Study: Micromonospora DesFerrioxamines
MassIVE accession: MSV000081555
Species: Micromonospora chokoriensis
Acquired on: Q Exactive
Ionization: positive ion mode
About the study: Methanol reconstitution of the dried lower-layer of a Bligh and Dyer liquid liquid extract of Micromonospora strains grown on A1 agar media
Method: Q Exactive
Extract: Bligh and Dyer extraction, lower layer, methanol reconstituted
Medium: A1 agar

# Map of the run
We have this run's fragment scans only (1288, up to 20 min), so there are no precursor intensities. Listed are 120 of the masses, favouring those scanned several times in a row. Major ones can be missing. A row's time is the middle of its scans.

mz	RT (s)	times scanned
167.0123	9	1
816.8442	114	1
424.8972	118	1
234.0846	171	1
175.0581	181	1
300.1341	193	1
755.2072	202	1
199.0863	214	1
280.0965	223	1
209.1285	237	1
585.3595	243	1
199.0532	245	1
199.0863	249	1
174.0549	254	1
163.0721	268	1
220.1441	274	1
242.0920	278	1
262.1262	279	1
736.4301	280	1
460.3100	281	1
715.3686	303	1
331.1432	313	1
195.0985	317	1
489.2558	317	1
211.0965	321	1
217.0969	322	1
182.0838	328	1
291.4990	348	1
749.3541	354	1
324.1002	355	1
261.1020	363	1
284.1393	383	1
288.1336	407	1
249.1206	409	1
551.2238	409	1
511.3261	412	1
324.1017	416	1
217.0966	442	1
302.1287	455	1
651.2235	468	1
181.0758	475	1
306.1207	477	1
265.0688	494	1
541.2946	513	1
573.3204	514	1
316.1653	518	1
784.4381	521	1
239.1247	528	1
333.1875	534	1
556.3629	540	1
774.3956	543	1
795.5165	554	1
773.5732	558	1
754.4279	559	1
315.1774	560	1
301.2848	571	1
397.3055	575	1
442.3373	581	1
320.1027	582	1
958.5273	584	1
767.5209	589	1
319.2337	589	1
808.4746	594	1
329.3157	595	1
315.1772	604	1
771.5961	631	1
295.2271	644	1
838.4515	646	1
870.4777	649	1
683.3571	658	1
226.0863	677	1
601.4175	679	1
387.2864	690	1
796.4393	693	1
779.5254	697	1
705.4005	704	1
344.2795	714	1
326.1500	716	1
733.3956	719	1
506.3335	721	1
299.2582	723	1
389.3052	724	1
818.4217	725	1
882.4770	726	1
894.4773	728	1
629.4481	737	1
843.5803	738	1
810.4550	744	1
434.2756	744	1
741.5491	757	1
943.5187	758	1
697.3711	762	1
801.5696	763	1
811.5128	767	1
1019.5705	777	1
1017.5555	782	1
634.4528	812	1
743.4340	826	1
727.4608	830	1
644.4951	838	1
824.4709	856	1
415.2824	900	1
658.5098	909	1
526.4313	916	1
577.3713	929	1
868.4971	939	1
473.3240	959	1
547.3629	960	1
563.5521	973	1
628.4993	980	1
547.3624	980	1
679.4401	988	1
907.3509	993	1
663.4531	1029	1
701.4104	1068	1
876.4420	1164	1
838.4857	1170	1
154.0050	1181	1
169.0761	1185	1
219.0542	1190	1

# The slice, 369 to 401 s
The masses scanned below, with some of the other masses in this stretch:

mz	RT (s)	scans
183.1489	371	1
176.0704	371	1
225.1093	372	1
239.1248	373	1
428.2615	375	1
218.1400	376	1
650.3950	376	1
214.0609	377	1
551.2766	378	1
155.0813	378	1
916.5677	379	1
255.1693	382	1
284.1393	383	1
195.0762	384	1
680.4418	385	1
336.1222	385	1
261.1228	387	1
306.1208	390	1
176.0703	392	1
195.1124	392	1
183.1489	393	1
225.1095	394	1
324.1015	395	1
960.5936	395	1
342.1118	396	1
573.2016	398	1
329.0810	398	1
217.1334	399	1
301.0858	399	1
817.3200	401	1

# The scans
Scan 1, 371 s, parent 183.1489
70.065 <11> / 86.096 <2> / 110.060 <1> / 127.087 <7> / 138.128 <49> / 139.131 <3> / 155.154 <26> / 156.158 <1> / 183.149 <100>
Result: Ion C10H19N2O+, likely [M+H]+ of C10H18N2O; structure open. Class: Carboxylic acids and derivatives.
Peaks:
m/z 183.149 precursor
m/z 155.154 C9H19N2+ (CO lost)
m/z 138.128 C9H16N+ (CH3NO lost)
m/z 127.087 C6H11N2O+ (C4H8 lost)
m/z 70.065 C4H8N+ (C6H11NO lost)

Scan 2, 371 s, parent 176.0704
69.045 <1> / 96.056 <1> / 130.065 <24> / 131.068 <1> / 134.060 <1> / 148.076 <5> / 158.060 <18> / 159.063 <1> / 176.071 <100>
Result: Ion C10H10NO2+, likely [M+H]+ of C10H9NO2; structure open.
Peaks:
m/z 176.071 precursor
m/z 158.060 C10H8NO+ (H2O lost)
m/z 148.076 C9H10NO+ (CO lost)
m/z 130.065 C9H8N+ (CH2O2 lost)

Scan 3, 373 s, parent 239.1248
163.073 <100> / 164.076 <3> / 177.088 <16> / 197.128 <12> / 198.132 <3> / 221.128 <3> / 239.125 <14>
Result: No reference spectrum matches. No formula scored well.

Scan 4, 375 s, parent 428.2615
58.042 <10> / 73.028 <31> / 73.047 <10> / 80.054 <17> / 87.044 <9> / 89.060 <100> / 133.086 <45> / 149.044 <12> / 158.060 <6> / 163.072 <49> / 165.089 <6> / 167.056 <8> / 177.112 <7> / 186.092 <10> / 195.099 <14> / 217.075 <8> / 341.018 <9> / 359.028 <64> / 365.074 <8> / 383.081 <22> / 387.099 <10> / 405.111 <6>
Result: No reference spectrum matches. No formula scored well. Low-mass fragments fit 133.086 C6H13O3+, 89.060 C4H9O2+, 87.044 C4H7O2+, 73.028 C3H5O2+. Possible markers: 133.086 (polyethylene glycol unit), 89.060 (polyethylene glycol unit).

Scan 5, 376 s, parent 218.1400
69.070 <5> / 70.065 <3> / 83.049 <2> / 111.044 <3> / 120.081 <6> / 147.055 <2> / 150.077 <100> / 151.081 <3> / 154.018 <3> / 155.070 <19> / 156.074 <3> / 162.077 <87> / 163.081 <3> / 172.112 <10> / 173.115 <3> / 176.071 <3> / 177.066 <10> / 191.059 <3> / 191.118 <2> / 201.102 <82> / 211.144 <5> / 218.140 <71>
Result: Ion formula probably C11H16N5+. This spectrum alone may not be enough to confirm it.
Peaks:
m/z 218.140 precursor
m/z 162.077 C7H8N5+ (C4H8 lost)
m/z 150.077 C6H8N5+ (C5H8 lost)
m/z 120.081 C8H10N+ (C3H6N4 lost)
m/z 69.070 C5H9+ (C6H7N5 lost)
Ranked candidates for C11H15N5 [M+H]+:
9-methyl-N-(3-methylbut-2-enyl)purin-6-amine, CC(C)=CCNc1ncnc2c1ncn2C 27%
CC(C)=CCNc1ncnc2c1cnn2C 13%
N-methyl-N-(3-methylbut-2-enyl)-7H-purin-6-amine, CC(C)=CCN(C)c1ncnc2nc[nH]c12 3%
none of these 57%

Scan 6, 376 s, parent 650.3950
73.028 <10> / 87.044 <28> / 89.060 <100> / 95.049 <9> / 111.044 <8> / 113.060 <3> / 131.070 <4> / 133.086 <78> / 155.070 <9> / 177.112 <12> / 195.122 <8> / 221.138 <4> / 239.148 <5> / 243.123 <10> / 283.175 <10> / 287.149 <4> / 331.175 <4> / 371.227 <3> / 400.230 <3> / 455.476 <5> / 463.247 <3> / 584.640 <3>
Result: Ion C28H60NO15+, likely [M+NH4]+ of C28H56O15; structure open.
Peaks:
m/z 287.149 C14H23O6+
m/z 283.175 C12H27O7+
m/z 243.123 C12H19O5+
m/z 239.148 C10H23O6+
m/z 221.138 C10H21O5+
m/z 195.122 C8H19O5+
m/z 177.112 C8H17O4+
m/z 155.070 C8H11O3+
m/z 133.086 C6H13O3+
m/z 131.070 C6H11O3+
m/z 111.044 C6H7O2+
m/z 95.049 C6H7O+
m/z 89.060 C4H9O2+
m/z 87.044 C4H7O2+
m/z 73.028 C3H5O2+
Ranked candidates:
COC(=O)CCOCCOCCOCCOCCOCCOCCOCCOCCOCCOCCOCCOCCO as [M+NH4]+ 24%
CC(=O)OCCOCCOCCOCCOCCOCCOCCOCCOCCOCCOCCOCCOCCO as [M+NH4]+ 9%
NOCCOCCOCCOCCOCCOCCOCCOCCOCCOCCOCCOCCOCCOCCO as [M+H]+ 7%
O=CCOCCOCCOCCOCCOCCOCCOCCOCCOCCOCCOCCOCCOCCO as [M+NH4]+ (in silico) 3%
none of these 57%

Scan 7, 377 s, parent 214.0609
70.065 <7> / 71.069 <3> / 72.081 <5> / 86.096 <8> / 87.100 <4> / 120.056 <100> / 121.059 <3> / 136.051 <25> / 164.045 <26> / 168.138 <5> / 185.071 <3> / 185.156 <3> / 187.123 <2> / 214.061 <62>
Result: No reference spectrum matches. Ranked ion formulas (unconfirmed): C11H8N3O2+ 0.86. If right, neutral C11H7N3O2, [M+H]+. Low-mass fragments fit 70.065 C4H8N+.

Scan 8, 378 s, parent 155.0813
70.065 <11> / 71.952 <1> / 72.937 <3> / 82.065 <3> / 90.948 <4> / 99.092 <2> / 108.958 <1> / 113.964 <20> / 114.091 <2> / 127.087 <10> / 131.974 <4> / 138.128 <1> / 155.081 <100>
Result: Ion formula C7H11N2O2+; adduct and structure open.

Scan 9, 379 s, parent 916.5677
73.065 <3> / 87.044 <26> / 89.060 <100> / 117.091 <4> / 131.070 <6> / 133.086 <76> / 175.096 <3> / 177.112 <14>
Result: Likely OCCOCCOCCOCCOCCOCCOCCOCCOCCOCCOCCOCCOCCOCCOCCOCCOCCOCCOCCOCCO (C40H82O21, [M+NH4]+). Class: Organooxygen compounds.
Peaks:
m/z 177.112 C8H17O4+ (piece *CCOCCOCCOCCO)
m/z 133.086 C6H13O3+ (piece *CCOCCOCCO)
m/z 131.070 C6H11O3+
m/z 89.060 C4H9O2+ (piece *CCOCCO)
m/z 87.044 C4H7O2+
Ranked candidates for C40H82O21 [M+NH4]+:
OCCOCCOCCOCCOCCOCCOCCOCCOCCOCCOCCOCCOCCOCCOCCOCCOCCOCCOCCOCCO 77%
none of these 23%

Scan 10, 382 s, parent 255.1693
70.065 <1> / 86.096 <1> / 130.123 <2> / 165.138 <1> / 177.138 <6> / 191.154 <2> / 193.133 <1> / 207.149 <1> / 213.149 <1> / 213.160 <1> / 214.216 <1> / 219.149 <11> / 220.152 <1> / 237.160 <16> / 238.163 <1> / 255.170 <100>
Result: Ion C13H23N2O3+, likely [M+H]+ of C13H22N2O3; structure open. Class: Diazines.
Peaks:
m/z 255.170 precursor
m/z 237.160 C13H21N2O2+ (H2O lost)
m/z 219.149 C13H19N2O+ (2 H2O lost)
m/z 213.160 C11H21N2O2+ (C2H2O lost)
m/z 213.149 C12H21O3+ (CH2N2 lost)
m/z 207.149 C12H19N2O+ (CH4O2 lost)
m/z 193.133 C11H17N2O+ (C2H6O2 lost)
m/z 191.154 C12H19N2+ (CH2O2 + H2O lost)
m/z 177.138 C11H17N2+ (C2H6O3 lost)
m/z 165.138 C10H17N2+ (C3H6O3 lost)
m/z 130.123 C7H16NO+ (C6H7NO2 lost)
m/z 86.096 C5H12N+ (C8H11NO3 lost)

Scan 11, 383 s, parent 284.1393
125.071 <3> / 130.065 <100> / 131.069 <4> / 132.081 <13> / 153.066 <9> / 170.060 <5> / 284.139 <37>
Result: [M+H]+, C16H17N3O2, O=C1NC(Cc2c[nH]c3ccccc23)C(=O)N2CCCC12, cyclo(L-Trp-L-Pro) [level 2]. Compound class: Organic acids and derivatives / Carboxylic acids and derivatives.
Peaks:
m/z 284.139 precursor
m/z 170.060 C11H8NO+ (C5H10N2O lost)
m/z 153.066 C7H9N2O2+ (piece *C1NC(=O)C2CCCN2C1=O)
m/z 132.081 C9H10N+ (piece *Cc1c[nH]c2ccccc12)
m/z 130.065 C9H8N+ indolylmethyl (quinolinium)
m/z 125.071 C6H9N2O+ (C10H9NO lost)

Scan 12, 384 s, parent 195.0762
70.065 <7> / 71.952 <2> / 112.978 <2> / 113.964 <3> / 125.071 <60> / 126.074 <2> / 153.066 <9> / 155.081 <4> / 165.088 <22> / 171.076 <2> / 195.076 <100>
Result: [M+H-H2O]+ of C9H12N2O4; a weak lead is O=C(O)CC1NC(=O)C2CCCN2C1=O or something close to it.
Peaks:
m/z 195.076 precursor
m/z 153.066 C7H9N2O2+ (C2H2O lost)
m/z 125.071 C6H9N2O+ (C3H2O2 lost)
m/z 70.065 C4H8N+ (C5H3NO3 lost)

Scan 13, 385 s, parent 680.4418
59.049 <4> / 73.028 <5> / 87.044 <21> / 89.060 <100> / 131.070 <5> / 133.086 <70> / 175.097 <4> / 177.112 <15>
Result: Ion C30H66NO15+, likely [M+NH4]+ of C30H62O15; structure open. Class: Organooxygen compounds.
Peaks:
m/z 177.112 C8H17O4+
m/z 175.097 C8H15O4+
m/z 133.086 C6H13O3+
m/z 131.070 C6H11O3+
m/z 89.060 C4H9O2+
m/z 87.044 C4H7O2+
m/z 73.028 C3H5O2+
m/z 59.049 C3H7O+
Ranked candidates for C30H62O15 [M+NH4]+:
CCOCCOCCOCCOCCOCCOCCOCCOCCOCCOCCOCCOCCOCCOCCO 43%
OCCOCCOCCOCCOCCOCCOCCCCOCCOCCOCCOCCOCCOCCOCCO 17%
none of these 40%

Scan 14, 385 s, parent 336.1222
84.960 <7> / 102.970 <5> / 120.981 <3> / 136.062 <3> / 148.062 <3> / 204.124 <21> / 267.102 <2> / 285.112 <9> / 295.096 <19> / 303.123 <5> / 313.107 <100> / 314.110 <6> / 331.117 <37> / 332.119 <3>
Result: Likely calcium adduct ion: CaC14H22N3O4+.

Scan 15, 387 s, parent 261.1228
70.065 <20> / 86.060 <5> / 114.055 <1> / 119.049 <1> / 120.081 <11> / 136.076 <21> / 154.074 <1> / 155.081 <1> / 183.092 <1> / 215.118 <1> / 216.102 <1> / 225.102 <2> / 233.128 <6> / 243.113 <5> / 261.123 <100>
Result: Ion formula C14H17N2O3+; adduct and structure open. Class: Carboxylic acids and derivatives.
Peaks:
m/z 261.123 precursor
m/z 243.113 C14H15N2O2+ (H2O lost)
m/z 233.128 C13H17N2O2+ (CO lost)
m/z 225.102 C14H13N2O+ (2 H2O lost)
m/z 216.102 C13H14NO2+ (CH3NO lost)
m/z 215.118 C13H15N2O+ (CH2O2 lost)
m/z 155.081 C7H11N2O2+ (C7H6O lost)
m/z 136.076 C8H10NO+ (C6H7NO2 lost)
m/z 120.081 C8H10N+ (C6H7NO3 lost)
m/z 114.055 C5H8NO2+ (C9H9NO lost)
m/z 86.060 C4H8NO+ (C10H9NO2 lost)
m/z 70.065 C4H8N+ (C10H9NO3 lost)

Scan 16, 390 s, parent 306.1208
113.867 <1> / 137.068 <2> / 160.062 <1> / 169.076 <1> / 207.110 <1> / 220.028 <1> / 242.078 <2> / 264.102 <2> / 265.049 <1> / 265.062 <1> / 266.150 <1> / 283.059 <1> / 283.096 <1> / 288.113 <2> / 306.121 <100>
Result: Ion formula C16H17N3NaO2+; adduct and structure open. This ion alone may not settle the call.

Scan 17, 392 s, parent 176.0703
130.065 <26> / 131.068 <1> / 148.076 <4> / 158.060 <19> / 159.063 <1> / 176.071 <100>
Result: Ion C10H10NO2+, likely [M+H]+ of C10H9NO2; structure open.
Peaks:
m/z 176.071 precursor
m/z 158.060 C10H8NO+ (H2O lost)
m/z 148.076 C9H10NO+ (CO lost)
m/z 130.065 C9H8N+ (CH2O2 lost)

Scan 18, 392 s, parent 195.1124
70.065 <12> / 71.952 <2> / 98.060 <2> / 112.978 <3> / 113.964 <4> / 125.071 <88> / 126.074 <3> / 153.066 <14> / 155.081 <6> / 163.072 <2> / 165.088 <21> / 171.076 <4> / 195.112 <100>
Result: Ion C10H15N2O2+, likely [M+H]+ of C10H14N2O2; structure open.
Peaks:
m/z 195.112 precursor
m/z 155.081 C7H11N2O2+ (C3H4 lost)
m/z 153.066 C7H9N2O2+ (C3H6 lost)
m/z 125.071 C6H9N2O+ (C4H6O lost)
m/z 70.065 C4H8N+ (C6H7NO2 lost)
Ranked candidates for C10H14N2O2 [M+H]+:
O=C1C2CCCN2C(=O)C2CCCN12 36%
C=CCC1NC(=O)C2CCCN2C1=O 15%
3,6-bis(prop-2-enyl)piperazine-2,5-dione, C=CCC1NC(=O)C(CC=C)NC1=O 6%
none of these 43%

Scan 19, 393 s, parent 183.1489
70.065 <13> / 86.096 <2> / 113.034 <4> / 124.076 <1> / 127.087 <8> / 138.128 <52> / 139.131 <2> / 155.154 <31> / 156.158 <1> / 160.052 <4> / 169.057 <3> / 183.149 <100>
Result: Ion C10H19N2O+, likely [M+H]+ of C10H18N2O; structure open. Class: Carboxylic acids and derivatives.
Peaks:
m/z 183.149 precursor
m/z 155.154 C9H19N2+ (CO lost)
m/z 138.128 C9H16N+ (CH3NO lost)
m/z 127.087 C6H11N2O+ (C4H8 lost)
m/z 86.096 C5H12N+ (C5H7NO lost)
m/z 70.065 C4H8N+ (C6H11NO lost)

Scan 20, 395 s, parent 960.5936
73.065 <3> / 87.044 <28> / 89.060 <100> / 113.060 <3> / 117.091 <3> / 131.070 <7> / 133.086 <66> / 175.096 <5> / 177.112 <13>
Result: Likely OCCOCCOCCOCCOCCOCCOCCOCCOCCOCCOCCOCCOCCOCCOCCOCCOCCOCCOCCOCCOCCO (C42H86O22, [M+NH4]+). Class: Organooxygen compounds.
Peaks:
m/z 177.112 C8H17O4+ (piece *CCOCCOCCOCCO)
m/z 175.096 C8H15O4+
m/z 133.086 C6H13O3+ (piece *CCOCCOCCO)
m/z 131.070 C6H11O3+
m/z 89.060 C4H9O2+ (piece *CCOCCO)
m/z 87.044 C4H7O2+
Ranked candidates for C42H86O22 [M+NH4]+:
OCCOCCOCCOCCOCCOCCOCCOCCOCCOCCOCCOCCOCCOCCOCCOCCOCCOCCOCCOCCOCCO 77%
none of these 23%

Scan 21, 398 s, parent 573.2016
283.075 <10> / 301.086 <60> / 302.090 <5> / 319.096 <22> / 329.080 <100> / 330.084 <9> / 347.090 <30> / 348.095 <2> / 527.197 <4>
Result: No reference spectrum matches. Ranked ion formulas (unconfirmed): C35H29N2O6+ 0.44.

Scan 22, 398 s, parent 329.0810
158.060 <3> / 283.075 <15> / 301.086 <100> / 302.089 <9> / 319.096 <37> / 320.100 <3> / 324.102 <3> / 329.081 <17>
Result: Ion formula probably C21H13O4+.
Peaks:
m/z 329.081 precursor
m/z 301.086 C20H13O3+ (CO lost)
m/z 283.075 C20H11O2+ (CH2O2 lost)

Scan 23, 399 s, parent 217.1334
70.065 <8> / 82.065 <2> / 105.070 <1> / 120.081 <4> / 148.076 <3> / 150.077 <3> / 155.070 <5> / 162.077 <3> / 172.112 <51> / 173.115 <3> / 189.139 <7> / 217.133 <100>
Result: Ion C13H17N2O+, likely [M+H]+ of C13H16N2O; structure open.
Peaks:
m/z 217.133 precursor
m/z 189.139 C12H17N2+ (CO lost)
m/z 172.112 C12H14N+ (CH3NO lost)
m/z 148.076 C9H10NO+ (C4H7N lost)
m/z 120.081 C8H10N+ (C5H7NO lost)
m/z 70.065 C4H8N+ (C9H9NO lost)
Ranked candidates for C13H16N2O [M+H]+:
O=C1NC2CCCN2C1Cc1ccccc1 (in silico) 8%
O=C1NC(c2ccccc2)CN2CCCC12 (in silico) 4%
none of these 88%

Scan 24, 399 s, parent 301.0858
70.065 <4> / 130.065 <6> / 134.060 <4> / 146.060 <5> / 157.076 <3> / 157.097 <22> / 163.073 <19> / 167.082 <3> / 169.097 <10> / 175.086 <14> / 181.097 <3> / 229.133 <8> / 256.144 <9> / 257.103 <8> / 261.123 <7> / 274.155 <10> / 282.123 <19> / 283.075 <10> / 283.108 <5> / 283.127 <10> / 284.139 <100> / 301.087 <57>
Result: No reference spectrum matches. No formula scored well. Mass differences fit H2O to 283.075. Low-mass fragments fit 130.065 C9H8N+.

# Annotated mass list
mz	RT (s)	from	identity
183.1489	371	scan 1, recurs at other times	probably C10H18N2O [M+H]+ (perhaps background, or a peak's tail)
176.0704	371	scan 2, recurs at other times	probably C10H9NO2 [M+H]+ (perhaps background, or a peak's tail)
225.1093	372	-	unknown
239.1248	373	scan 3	unknown
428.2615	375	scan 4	unknown
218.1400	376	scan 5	tentatively C11H16N5+
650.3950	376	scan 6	probably C28H56O15 [M+NH4]+
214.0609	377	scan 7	unknown
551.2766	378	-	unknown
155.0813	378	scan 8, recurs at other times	probably C7H11N2O2+ (perhaps background, or a peak's tail)
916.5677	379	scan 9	likely OCCOCCOCCOCCOCCOCCOCCOCCOCCOCCOCCOCCOCCOCCOCCOCCOCCOCCOCCOCCO, C40H82O21 [M+NH4]+, usually a lab contaminant
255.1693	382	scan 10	probably C13H22N2O3 [M+H]+
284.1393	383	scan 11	putatively cyclo(L-Trp-L-Pro), C16H17N3O2 [M+H]+
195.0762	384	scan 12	tentatively O=C(O)CC1NC(=O)C2CCCN2C1=O or an isomer, C9H12N2O4 [M+H-H2O]+
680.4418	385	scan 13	probably C30H62O15 [M+NH4]+
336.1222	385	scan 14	probably a calcium adduct ion
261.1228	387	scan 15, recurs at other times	C14H17N2O3+ (perhaps background, or a peak's tail)
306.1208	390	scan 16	probably C16H17N3NaO2+
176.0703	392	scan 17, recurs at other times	probably C10H9NO2 [M+H]+ (perhaps background, or a peak's tail)
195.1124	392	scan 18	probably C10H14N2O2 [M+H]+
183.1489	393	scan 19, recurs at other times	probably C10H18N2O [M+H]+ (perhaps background, or a peak's tail)
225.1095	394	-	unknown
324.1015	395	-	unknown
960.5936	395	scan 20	likely OCCOCCOCCOCCOCCOCCOCCOCCOCCOCCOCCOCCOCCOCCOCCOCCOCCOCCOCCOCCOCCO, C42H86O22 [M+NH4]+, usually a lab contaminant
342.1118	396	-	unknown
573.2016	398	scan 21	unknown
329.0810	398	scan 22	tentatively C21H13O4+
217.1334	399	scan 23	probably C13H16N2O [M+H]+
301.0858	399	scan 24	unknown
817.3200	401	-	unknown